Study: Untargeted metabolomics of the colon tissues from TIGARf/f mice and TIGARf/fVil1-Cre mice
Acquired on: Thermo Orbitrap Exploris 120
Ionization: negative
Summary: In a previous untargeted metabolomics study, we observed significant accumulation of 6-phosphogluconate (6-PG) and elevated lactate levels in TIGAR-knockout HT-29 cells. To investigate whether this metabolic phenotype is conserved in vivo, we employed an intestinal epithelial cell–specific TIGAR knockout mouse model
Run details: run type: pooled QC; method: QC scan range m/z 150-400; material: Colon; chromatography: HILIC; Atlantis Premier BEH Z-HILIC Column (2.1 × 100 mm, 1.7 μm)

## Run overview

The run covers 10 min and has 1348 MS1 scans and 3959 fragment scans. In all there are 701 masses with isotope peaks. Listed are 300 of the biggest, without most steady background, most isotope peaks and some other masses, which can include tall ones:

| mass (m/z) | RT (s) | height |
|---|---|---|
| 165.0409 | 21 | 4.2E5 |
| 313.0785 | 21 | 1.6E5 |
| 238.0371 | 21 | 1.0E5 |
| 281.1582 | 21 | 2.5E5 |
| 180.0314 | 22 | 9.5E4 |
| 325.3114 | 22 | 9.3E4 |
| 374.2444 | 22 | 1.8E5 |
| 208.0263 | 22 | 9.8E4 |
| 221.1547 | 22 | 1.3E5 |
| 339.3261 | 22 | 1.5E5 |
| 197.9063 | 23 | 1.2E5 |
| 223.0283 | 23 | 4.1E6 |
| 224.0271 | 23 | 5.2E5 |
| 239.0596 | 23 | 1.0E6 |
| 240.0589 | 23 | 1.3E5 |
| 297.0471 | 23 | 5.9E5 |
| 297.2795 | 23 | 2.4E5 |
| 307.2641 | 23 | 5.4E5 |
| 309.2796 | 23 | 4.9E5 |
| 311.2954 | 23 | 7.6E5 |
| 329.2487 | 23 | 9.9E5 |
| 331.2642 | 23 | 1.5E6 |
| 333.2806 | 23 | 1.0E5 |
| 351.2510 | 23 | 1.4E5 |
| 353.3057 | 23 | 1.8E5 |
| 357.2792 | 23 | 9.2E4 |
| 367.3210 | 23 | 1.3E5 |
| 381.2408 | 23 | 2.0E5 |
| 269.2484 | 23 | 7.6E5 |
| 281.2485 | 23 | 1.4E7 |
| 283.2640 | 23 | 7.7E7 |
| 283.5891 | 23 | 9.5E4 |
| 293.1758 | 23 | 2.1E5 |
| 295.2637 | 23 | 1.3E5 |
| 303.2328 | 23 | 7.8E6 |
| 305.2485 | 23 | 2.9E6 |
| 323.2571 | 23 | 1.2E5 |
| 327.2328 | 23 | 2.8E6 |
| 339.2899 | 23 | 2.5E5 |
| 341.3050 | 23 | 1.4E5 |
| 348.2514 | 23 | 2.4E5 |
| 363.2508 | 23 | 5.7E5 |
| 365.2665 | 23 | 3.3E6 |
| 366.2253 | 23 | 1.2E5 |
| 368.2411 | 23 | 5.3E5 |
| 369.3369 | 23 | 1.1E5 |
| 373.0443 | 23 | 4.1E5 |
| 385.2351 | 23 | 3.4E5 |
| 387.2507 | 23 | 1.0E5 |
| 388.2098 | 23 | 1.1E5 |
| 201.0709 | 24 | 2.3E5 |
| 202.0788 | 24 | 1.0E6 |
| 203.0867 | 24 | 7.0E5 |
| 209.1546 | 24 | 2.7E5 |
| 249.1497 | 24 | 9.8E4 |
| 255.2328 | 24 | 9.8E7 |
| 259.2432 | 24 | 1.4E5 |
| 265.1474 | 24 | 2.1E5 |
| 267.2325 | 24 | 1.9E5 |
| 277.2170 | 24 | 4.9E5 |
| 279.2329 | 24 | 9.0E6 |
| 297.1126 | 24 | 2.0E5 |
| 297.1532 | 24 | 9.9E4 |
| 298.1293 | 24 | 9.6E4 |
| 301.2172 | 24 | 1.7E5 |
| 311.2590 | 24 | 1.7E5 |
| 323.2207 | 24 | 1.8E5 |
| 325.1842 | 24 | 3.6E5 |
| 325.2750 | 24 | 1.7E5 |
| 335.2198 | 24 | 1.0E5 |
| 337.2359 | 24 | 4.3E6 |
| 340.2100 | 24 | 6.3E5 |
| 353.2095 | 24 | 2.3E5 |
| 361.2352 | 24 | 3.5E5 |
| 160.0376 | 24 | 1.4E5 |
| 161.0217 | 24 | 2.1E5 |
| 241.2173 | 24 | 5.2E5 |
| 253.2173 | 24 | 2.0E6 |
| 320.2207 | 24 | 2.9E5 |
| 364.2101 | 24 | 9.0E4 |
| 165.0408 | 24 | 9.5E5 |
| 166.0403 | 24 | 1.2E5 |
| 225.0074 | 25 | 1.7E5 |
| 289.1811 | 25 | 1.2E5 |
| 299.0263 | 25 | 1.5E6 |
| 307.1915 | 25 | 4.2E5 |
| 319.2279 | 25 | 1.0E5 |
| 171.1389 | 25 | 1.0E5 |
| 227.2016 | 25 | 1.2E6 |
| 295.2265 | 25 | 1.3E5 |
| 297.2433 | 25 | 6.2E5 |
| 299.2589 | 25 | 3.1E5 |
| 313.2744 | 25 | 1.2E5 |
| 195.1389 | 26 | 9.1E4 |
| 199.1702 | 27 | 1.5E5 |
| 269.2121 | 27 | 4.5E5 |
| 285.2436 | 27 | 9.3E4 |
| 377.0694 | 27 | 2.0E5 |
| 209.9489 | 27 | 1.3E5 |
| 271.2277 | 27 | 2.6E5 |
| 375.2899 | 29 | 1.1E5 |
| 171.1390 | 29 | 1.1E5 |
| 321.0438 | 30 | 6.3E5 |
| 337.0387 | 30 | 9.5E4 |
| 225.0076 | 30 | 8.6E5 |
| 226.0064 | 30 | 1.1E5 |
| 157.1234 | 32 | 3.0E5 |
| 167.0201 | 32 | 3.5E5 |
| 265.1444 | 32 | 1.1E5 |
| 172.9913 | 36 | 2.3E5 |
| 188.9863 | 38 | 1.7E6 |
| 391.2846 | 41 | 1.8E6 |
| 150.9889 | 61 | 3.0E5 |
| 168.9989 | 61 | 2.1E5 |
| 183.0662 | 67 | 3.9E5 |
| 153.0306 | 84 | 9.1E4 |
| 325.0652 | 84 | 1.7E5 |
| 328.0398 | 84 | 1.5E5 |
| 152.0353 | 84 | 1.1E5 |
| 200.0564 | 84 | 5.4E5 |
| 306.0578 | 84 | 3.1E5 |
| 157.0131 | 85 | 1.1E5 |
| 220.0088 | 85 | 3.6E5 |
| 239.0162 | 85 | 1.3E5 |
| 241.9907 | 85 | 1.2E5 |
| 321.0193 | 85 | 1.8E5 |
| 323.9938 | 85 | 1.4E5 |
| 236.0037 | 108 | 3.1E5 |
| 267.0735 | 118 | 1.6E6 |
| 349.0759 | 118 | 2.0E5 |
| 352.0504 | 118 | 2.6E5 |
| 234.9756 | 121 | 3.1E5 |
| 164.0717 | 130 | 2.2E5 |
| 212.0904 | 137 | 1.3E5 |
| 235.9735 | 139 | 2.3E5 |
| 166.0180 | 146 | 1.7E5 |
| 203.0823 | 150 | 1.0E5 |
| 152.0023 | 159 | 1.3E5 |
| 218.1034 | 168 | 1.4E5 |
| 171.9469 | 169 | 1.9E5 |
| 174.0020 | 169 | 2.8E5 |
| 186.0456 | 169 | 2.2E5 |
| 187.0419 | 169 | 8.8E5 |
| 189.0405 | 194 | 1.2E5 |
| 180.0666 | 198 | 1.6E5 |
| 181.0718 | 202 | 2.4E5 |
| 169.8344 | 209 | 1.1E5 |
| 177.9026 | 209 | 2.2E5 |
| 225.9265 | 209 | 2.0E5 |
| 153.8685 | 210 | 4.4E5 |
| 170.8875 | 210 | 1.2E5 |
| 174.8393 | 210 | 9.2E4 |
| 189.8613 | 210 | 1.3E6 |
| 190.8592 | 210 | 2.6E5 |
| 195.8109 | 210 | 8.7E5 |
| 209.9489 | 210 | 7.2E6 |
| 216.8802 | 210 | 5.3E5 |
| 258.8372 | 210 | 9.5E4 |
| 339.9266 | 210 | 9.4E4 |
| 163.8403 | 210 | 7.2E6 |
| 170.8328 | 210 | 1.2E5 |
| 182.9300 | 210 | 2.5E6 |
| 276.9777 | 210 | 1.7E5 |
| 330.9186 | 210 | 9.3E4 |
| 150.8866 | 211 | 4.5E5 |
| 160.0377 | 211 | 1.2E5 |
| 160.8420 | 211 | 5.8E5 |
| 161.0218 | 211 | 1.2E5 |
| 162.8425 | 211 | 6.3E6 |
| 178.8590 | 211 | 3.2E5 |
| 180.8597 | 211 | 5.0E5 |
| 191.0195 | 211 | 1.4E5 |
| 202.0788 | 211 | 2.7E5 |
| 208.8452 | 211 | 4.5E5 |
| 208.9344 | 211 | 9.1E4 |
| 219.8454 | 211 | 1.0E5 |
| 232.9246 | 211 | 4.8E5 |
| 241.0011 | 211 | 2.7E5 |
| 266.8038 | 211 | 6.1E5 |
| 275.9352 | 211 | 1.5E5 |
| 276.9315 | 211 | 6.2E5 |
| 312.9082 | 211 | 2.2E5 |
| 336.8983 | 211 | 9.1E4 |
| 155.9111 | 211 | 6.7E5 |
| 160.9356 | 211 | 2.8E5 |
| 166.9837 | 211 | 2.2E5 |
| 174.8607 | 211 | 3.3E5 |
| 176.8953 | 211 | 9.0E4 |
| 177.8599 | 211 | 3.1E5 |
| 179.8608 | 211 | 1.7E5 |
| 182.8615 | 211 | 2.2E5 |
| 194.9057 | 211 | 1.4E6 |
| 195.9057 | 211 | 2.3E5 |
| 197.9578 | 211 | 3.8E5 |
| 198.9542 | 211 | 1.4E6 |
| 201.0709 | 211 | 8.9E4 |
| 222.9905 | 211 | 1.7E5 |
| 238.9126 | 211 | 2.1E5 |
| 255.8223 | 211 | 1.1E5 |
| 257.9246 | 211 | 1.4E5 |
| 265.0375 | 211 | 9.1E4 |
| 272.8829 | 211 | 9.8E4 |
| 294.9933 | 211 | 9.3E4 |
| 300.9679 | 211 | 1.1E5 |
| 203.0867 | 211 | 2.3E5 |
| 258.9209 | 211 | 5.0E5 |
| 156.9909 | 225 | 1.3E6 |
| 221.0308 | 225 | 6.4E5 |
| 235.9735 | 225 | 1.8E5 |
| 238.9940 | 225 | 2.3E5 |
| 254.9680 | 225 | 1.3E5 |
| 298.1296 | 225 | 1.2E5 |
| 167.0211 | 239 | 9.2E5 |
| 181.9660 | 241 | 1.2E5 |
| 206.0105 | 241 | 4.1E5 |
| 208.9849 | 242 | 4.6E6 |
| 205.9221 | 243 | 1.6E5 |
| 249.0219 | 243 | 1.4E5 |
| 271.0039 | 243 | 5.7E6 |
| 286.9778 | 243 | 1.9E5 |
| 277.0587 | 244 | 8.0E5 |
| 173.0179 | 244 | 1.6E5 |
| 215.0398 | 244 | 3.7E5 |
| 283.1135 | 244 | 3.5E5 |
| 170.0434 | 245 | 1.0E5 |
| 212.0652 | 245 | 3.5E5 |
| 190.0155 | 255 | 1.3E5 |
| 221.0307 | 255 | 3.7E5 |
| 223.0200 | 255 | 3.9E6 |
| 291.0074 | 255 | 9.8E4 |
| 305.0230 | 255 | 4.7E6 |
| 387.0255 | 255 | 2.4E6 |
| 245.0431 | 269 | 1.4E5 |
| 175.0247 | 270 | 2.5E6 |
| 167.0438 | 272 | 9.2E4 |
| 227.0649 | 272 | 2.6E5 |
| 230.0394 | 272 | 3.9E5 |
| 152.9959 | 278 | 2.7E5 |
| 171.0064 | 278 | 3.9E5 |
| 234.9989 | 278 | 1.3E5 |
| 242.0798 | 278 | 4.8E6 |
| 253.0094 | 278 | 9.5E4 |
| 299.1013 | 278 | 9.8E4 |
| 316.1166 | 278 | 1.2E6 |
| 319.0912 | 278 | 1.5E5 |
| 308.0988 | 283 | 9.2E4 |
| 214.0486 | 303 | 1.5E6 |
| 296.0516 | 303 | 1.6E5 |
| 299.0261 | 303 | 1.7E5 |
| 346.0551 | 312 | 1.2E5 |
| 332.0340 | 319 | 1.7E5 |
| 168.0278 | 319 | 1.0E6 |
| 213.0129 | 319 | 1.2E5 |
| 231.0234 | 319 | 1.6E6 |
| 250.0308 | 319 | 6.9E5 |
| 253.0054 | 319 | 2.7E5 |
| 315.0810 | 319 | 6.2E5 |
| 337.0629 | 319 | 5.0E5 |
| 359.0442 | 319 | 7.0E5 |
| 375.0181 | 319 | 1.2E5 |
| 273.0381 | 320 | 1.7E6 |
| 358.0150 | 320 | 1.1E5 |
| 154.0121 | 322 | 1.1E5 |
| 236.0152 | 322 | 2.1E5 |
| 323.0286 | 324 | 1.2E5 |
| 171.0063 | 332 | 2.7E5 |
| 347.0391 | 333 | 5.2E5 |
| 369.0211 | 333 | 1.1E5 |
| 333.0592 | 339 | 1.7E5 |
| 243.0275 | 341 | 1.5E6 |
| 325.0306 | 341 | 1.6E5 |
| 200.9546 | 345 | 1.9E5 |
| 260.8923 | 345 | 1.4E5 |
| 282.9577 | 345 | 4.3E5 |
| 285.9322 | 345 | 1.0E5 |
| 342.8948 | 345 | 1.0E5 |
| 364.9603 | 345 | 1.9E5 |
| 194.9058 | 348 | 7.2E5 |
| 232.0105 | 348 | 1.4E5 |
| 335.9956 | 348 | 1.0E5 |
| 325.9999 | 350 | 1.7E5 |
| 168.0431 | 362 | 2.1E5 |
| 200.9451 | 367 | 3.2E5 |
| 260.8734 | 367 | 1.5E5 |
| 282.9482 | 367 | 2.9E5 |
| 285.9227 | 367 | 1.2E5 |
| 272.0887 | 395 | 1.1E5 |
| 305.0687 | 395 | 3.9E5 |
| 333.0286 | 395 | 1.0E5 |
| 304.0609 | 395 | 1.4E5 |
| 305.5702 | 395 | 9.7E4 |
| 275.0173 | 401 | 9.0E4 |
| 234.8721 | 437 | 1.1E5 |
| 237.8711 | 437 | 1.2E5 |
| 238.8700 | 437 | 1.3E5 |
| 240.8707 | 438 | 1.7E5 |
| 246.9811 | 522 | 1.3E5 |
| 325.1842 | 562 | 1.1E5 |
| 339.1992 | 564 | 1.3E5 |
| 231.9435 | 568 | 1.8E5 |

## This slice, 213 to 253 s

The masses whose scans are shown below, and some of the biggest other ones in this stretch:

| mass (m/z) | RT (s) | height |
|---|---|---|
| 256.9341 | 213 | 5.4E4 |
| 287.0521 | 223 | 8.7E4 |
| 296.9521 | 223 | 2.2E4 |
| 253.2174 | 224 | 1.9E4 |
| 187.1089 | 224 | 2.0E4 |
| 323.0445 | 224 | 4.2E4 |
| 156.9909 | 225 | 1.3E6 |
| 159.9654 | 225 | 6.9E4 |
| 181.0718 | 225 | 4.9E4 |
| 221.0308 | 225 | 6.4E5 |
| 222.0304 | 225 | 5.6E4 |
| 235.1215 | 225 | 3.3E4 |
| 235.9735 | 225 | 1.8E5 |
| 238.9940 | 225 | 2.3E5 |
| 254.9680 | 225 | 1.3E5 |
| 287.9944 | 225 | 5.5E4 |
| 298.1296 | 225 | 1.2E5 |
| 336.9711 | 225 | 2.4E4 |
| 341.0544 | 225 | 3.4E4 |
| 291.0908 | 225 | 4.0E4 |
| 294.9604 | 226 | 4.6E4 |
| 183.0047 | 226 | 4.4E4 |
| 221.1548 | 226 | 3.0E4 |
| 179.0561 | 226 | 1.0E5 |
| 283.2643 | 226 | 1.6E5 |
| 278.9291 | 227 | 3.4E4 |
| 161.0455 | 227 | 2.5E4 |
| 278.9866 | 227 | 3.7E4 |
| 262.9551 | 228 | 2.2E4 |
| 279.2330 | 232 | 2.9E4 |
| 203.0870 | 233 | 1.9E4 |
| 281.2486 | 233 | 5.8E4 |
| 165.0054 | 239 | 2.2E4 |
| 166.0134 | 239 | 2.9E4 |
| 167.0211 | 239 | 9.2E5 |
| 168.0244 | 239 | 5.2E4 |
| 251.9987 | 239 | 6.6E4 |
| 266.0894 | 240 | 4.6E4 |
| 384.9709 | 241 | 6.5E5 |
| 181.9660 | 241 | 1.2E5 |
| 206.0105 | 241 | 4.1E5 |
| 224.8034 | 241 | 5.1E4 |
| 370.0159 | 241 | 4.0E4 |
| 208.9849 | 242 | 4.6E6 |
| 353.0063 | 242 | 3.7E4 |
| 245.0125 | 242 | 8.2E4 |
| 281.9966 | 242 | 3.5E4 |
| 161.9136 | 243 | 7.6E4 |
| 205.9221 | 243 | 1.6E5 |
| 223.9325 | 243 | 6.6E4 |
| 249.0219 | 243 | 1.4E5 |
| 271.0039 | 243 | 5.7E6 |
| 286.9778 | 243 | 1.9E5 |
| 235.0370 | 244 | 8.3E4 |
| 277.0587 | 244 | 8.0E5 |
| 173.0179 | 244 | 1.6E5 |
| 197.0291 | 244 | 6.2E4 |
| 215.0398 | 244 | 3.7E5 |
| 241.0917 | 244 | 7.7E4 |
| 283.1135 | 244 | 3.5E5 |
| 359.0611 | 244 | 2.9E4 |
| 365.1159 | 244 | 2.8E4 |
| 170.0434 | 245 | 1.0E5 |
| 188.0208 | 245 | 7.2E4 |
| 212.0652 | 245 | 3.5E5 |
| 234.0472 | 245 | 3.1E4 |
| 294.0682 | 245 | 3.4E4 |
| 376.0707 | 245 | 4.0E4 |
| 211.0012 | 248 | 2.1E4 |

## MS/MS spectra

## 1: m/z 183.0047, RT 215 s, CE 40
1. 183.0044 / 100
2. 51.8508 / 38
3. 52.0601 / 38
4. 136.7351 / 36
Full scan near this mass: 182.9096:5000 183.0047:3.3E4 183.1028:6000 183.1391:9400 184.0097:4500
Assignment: Ion formula C6H3N2O5-; adduct and structure open. This scan alone may not settle the call.

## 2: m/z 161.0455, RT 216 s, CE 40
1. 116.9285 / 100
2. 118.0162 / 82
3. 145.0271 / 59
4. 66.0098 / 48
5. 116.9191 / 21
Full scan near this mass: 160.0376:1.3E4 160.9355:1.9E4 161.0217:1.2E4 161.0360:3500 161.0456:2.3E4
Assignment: Ion formula C6H9O5-; adduct and structure open. This scan alone may not settle the call. Some main peaks are unassigned, so the spectrum may be mixed. The spectrum may be mixed.

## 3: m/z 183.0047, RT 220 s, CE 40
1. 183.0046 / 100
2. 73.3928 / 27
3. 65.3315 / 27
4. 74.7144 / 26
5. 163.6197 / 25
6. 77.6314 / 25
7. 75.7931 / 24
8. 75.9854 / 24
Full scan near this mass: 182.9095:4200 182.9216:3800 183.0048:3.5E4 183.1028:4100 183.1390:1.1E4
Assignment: Ion formula C6H3N2O5-; adduct and structure open. This scan alone may not settle the call. Some main peaks are unassigned, so the spectrum may be mixed.

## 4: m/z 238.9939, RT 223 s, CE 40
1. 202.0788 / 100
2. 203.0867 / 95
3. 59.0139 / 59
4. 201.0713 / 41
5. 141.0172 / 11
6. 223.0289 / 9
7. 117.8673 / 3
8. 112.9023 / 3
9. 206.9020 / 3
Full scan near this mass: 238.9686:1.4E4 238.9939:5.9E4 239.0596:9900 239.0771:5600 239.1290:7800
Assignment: Reads as salt cluster ion (C4H9O8PNa-).

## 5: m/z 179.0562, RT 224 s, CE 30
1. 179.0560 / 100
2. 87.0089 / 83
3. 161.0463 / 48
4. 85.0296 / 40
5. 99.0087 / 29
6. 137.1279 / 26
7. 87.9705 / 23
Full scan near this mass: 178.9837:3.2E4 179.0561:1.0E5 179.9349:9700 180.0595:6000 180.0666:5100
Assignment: Likely formula C6H12O6 ([M-H]-, ion C6H11O6-).
Peak formulas, by exact mass:
85.0296 C4H5O2- (C2H6O4 lost)
87.0089 C3H3O3- (C3H8O3 lost)
99.0087 C4H3O3-
161.0463 C6H9O5- (H2O lost)
179.0560 C6H11O6- precursor
Ranked candidates for C6H12O6 [M-H]-:
myo-Inositol, OC1C(O)C(O)C(O)C(O)C1O: 0.37
something else: 0.63

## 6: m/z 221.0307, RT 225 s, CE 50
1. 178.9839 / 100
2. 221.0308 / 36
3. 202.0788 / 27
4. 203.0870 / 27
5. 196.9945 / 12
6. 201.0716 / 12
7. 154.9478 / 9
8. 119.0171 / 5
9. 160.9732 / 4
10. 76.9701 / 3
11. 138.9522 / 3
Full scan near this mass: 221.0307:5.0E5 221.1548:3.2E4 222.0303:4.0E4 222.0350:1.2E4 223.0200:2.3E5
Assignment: Precursor loses C3H6 to 178.9839. Ranked ion formulas (unconfirmed): C7H9O8- 0.14.

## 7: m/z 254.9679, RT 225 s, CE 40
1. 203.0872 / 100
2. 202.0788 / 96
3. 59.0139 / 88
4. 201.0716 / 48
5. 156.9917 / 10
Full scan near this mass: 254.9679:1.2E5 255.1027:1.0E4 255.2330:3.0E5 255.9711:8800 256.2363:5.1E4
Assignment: Reads as salt cluster ion (C4H9O8PK-). The spectrum may be mixed.

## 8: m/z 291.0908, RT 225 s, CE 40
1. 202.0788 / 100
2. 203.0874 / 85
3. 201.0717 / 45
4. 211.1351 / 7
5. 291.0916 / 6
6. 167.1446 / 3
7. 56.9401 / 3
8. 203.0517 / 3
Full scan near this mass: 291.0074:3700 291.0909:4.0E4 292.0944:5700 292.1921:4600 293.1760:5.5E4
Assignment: Ranked ion formulas (unconfirmed): C14H16N2O3P- 0.13.

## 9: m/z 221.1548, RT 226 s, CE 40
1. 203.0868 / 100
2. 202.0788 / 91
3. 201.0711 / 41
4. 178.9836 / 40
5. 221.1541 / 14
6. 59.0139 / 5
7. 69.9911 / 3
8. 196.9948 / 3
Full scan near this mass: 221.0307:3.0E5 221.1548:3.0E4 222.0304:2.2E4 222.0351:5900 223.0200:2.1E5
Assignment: Best ion formula, uncertain: C14H21O2-. Some main peaks are unassigned, so the spectrum may be mixed. The spectrum may be mixed.

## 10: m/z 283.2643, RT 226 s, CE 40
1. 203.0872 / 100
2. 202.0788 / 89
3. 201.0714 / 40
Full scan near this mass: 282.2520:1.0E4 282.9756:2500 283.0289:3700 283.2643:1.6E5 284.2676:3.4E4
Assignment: Ion formula C18H35O2-; adduct and structure open. Some main peaks are unassigned, so the spectrum may be mixed.

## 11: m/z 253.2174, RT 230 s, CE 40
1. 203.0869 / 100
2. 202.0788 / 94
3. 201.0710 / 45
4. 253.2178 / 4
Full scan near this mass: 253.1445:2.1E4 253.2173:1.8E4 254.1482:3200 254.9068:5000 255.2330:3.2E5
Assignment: Likely formula C16H30O2 ([M-H]-, ion C16H29O2-). Some main peaks are unassigned, so the spectrum may be mixed. The spectrum may be mixed.

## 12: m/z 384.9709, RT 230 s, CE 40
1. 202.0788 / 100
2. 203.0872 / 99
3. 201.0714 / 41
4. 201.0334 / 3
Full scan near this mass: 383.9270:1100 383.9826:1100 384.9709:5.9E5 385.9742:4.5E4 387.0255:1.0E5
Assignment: Ranked ion formulas (unconfirmed): C16H11Cl2O5S- 0.19.

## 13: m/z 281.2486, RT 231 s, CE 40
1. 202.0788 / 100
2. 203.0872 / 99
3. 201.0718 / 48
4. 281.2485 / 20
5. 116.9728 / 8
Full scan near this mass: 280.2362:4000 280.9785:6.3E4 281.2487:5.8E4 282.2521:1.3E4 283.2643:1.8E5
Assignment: Ion formula C18H33O2-; adduct and structure open. Some main peaks are unassigned, so the spectrum may be mixed. The spectrum may be mixed.

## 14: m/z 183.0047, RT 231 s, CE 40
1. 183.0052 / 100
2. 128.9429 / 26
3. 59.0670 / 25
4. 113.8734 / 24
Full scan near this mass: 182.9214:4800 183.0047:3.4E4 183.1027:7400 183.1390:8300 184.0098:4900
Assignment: Best ion formula, uncertain: C6H3N2O5-.

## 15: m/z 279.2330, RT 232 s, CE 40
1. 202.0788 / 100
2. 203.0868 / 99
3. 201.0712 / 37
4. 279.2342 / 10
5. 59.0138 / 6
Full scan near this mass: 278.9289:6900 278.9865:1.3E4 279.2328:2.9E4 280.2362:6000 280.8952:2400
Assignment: Best ion formula, uncertain: C18H31O2-. Some main peaks are unassigned, so the spectrum may be mixed.

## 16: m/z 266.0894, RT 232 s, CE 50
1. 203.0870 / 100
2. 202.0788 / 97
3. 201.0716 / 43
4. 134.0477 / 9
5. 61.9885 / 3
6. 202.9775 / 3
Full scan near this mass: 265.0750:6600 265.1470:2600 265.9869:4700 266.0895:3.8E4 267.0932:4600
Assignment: Best ion formula, uncertain: C10H12N5O4-. Some main peaks are unassigned, so the spectrum may be mixed.

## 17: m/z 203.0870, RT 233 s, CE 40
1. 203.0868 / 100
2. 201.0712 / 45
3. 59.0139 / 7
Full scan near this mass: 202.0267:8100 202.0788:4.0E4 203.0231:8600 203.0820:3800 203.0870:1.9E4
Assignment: Best ion formula, uncertain: C16H11-. The spectrum may be mixed.

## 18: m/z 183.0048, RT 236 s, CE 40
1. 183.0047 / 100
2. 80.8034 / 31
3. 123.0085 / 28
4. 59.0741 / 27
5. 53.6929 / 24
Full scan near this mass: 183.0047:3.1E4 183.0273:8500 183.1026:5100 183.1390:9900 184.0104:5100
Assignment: Ion formula C6H3N2O5-; adduct and structure open. This scan alone may not settle the call. The spectrum may be mixed.

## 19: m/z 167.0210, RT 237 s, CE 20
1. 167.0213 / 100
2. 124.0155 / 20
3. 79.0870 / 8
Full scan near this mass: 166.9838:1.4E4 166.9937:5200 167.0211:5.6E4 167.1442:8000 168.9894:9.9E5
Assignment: Likely formula C5H4N4O3 ([M-H]-, ion C5H3N4O3-). This scan alone may not settle the call.
Peak formulas, by exact mass:
124.0155 C4H2N3O2- (HNCO lost)
167.0213 C5H3N4O3- precursor
Ranked candidates for C5H4N4O3 [M-H]-:
Uric acid, O=c1[nH]c(=O)c2[nH]c(O)nc2[nH]1: 0.39
4,9-dihydro-3H-purine-2,6,8-trione, O=C1N=C2C(=O)NC(=O)NC2N1: 0.04
7-oxido-3,7-dihydropurin-7-ium-2,6-dione, O=c1[nH]c2c(c(=O)[nH]1)[NH+]([O-])C=N2: 0.03
something else: 0.54

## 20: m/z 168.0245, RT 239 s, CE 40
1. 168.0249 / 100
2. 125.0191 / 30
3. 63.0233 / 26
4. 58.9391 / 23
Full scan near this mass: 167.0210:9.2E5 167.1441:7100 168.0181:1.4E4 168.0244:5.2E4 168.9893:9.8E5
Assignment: Best ion formula, uncertain: C5H3N4O3-. What was isolated is the M+1 isotope of that ion.

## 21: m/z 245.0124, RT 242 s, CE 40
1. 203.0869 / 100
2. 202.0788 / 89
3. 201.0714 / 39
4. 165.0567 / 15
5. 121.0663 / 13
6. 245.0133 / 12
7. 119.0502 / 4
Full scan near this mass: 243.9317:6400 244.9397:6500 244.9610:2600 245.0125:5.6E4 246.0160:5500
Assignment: Best ion formula, uncertain: C9H9O6S-. The call may need more than this one scan. Some main peaks are unassigned, so the spectrum may be mixed.

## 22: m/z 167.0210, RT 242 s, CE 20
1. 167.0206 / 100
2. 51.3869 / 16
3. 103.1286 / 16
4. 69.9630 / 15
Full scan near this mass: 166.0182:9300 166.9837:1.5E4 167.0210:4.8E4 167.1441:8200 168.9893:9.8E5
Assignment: Best ion formula, uncertain: C5H3N4O3-. This scan alone may not settle the call.

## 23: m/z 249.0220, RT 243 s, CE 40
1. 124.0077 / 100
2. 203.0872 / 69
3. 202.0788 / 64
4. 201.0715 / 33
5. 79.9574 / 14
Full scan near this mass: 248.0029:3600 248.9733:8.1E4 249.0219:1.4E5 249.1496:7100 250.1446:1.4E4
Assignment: Ion formula C4H13N2O6S2-; adduct and structure open. Another ion of the same compound would help confirm this. Some main peaks are unassigned, so the spectrum may be mixed.

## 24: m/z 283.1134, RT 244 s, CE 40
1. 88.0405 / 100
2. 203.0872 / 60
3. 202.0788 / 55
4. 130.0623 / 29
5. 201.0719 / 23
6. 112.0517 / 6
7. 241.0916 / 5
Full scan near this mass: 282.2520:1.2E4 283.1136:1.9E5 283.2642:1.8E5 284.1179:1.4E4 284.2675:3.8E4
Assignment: No confident match or formula.

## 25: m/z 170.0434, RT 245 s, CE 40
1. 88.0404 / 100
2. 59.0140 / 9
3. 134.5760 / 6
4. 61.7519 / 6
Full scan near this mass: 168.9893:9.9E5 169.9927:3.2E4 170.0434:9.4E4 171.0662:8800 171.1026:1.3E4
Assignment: Best ion formula, uncertain: C5H9NNaO4-. Another ion of the same compound would help confirm this.
Peak formulas, by exact mass:
59.0140 C2H3O2-
88.0404 C3H6NO2- (C2H3NaO2 lost)

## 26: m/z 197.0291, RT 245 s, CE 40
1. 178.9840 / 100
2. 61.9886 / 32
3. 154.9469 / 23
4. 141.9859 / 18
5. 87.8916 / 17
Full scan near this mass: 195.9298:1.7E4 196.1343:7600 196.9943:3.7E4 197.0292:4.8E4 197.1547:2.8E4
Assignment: Reads as inorganic or metal-containing ion. The spectrum may be mixed.

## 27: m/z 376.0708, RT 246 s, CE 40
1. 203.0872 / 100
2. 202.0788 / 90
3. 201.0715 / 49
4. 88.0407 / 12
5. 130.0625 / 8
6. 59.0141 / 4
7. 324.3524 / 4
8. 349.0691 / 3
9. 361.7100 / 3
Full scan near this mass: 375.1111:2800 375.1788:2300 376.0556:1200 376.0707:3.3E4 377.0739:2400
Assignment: Ranked ion formulas (unconfirmed): C17H15ClN3O5- 0.11.

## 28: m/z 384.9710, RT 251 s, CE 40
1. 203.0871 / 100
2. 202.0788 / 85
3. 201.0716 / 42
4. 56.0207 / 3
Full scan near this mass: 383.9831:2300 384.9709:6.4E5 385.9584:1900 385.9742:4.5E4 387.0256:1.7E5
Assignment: Ranked ion formulas (unconfirmed): C16H11Cl2O5S- 0.20.

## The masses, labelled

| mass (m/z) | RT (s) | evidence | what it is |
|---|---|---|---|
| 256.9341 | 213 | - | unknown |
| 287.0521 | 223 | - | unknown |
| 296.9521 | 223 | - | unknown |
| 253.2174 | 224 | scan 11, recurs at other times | probably C16H30O2 [M-H]- (the spectrum may be mixed) (perhaps background, or a peak's tail) |
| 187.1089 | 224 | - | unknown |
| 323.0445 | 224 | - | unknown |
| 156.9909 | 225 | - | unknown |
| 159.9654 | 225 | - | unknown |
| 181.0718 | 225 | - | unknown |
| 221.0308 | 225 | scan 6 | unknown |
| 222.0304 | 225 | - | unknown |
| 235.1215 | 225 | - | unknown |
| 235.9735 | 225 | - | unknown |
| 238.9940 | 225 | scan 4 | probably a salt cluster ion |
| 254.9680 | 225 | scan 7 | probably a salt cluster ion |
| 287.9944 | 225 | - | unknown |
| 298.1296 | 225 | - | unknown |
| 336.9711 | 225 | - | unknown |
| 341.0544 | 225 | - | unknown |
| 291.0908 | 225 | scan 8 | unknown |
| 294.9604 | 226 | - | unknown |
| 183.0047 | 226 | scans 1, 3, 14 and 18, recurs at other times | probably C6H3N2O5- (perhaps background, or a peak's tail) |
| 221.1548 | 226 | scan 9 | tentatively C14H21O2- (the spectrum may be mixed) |
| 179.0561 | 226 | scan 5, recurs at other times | probably C6H12O6 [M-H]- (perhaps background, or a peak's tail) |
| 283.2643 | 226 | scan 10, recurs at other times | probably C18H35O2- (the spectrum may be mixed) (perhaps background, or a peak's tail) |
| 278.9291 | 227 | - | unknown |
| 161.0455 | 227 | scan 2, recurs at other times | probably C6H9O5- (the spectrum may be mixed) (perhaps background, or a peak's tail) |
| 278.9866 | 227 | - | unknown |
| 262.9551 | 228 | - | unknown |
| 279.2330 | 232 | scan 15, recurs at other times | tentatively C18H31O2- (the spectrum may be mixed) (perhaps background, or a peak's tail) |
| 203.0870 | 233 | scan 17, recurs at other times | tentatively C16H11- (the spectrum may be mixed) (perhaps background, or a peak's tail) |
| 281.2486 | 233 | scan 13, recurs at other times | probably C18H33O2- (the spectrum may be mixed) (perhaps background, or a peak's tail) |
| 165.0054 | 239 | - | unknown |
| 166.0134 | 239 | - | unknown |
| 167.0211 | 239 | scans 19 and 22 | probably C5H4N4O3 [M-H]- |
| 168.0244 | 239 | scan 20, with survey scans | probably an isotope peak of 167.0211 |
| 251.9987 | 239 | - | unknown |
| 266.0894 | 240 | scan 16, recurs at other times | tentatively C10H12N5O4- (the spectrum may be mixed) (perhaps background, or a peak's tail) |
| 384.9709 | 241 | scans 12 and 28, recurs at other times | unknown (perhaps background, or a peak's tail) |
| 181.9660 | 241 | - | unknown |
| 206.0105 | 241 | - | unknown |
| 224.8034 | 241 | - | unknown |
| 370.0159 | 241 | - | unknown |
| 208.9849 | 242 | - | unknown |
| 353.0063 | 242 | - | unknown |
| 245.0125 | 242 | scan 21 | tentatively C9H9O6S- (the spectrum may be mixed) |
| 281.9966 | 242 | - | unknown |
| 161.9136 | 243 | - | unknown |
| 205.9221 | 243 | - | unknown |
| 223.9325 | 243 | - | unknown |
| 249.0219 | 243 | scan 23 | probably C4H13N2O6S2- (the spectrum may be mixed) |
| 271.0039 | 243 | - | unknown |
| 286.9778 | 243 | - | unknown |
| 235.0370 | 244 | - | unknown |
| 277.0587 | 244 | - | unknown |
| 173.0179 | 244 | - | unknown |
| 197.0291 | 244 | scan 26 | probably an inorganic or metal-containing ion |
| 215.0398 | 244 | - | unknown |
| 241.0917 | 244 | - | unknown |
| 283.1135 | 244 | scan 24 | unknown |
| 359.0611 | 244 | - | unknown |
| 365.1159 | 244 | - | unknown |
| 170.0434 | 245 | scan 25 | tentatively C5H9NNaO4- |
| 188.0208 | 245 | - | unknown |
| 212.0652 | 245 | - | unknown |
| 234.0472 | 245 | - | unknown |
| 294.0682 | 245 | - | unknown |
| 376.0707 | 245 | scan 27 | unknown |
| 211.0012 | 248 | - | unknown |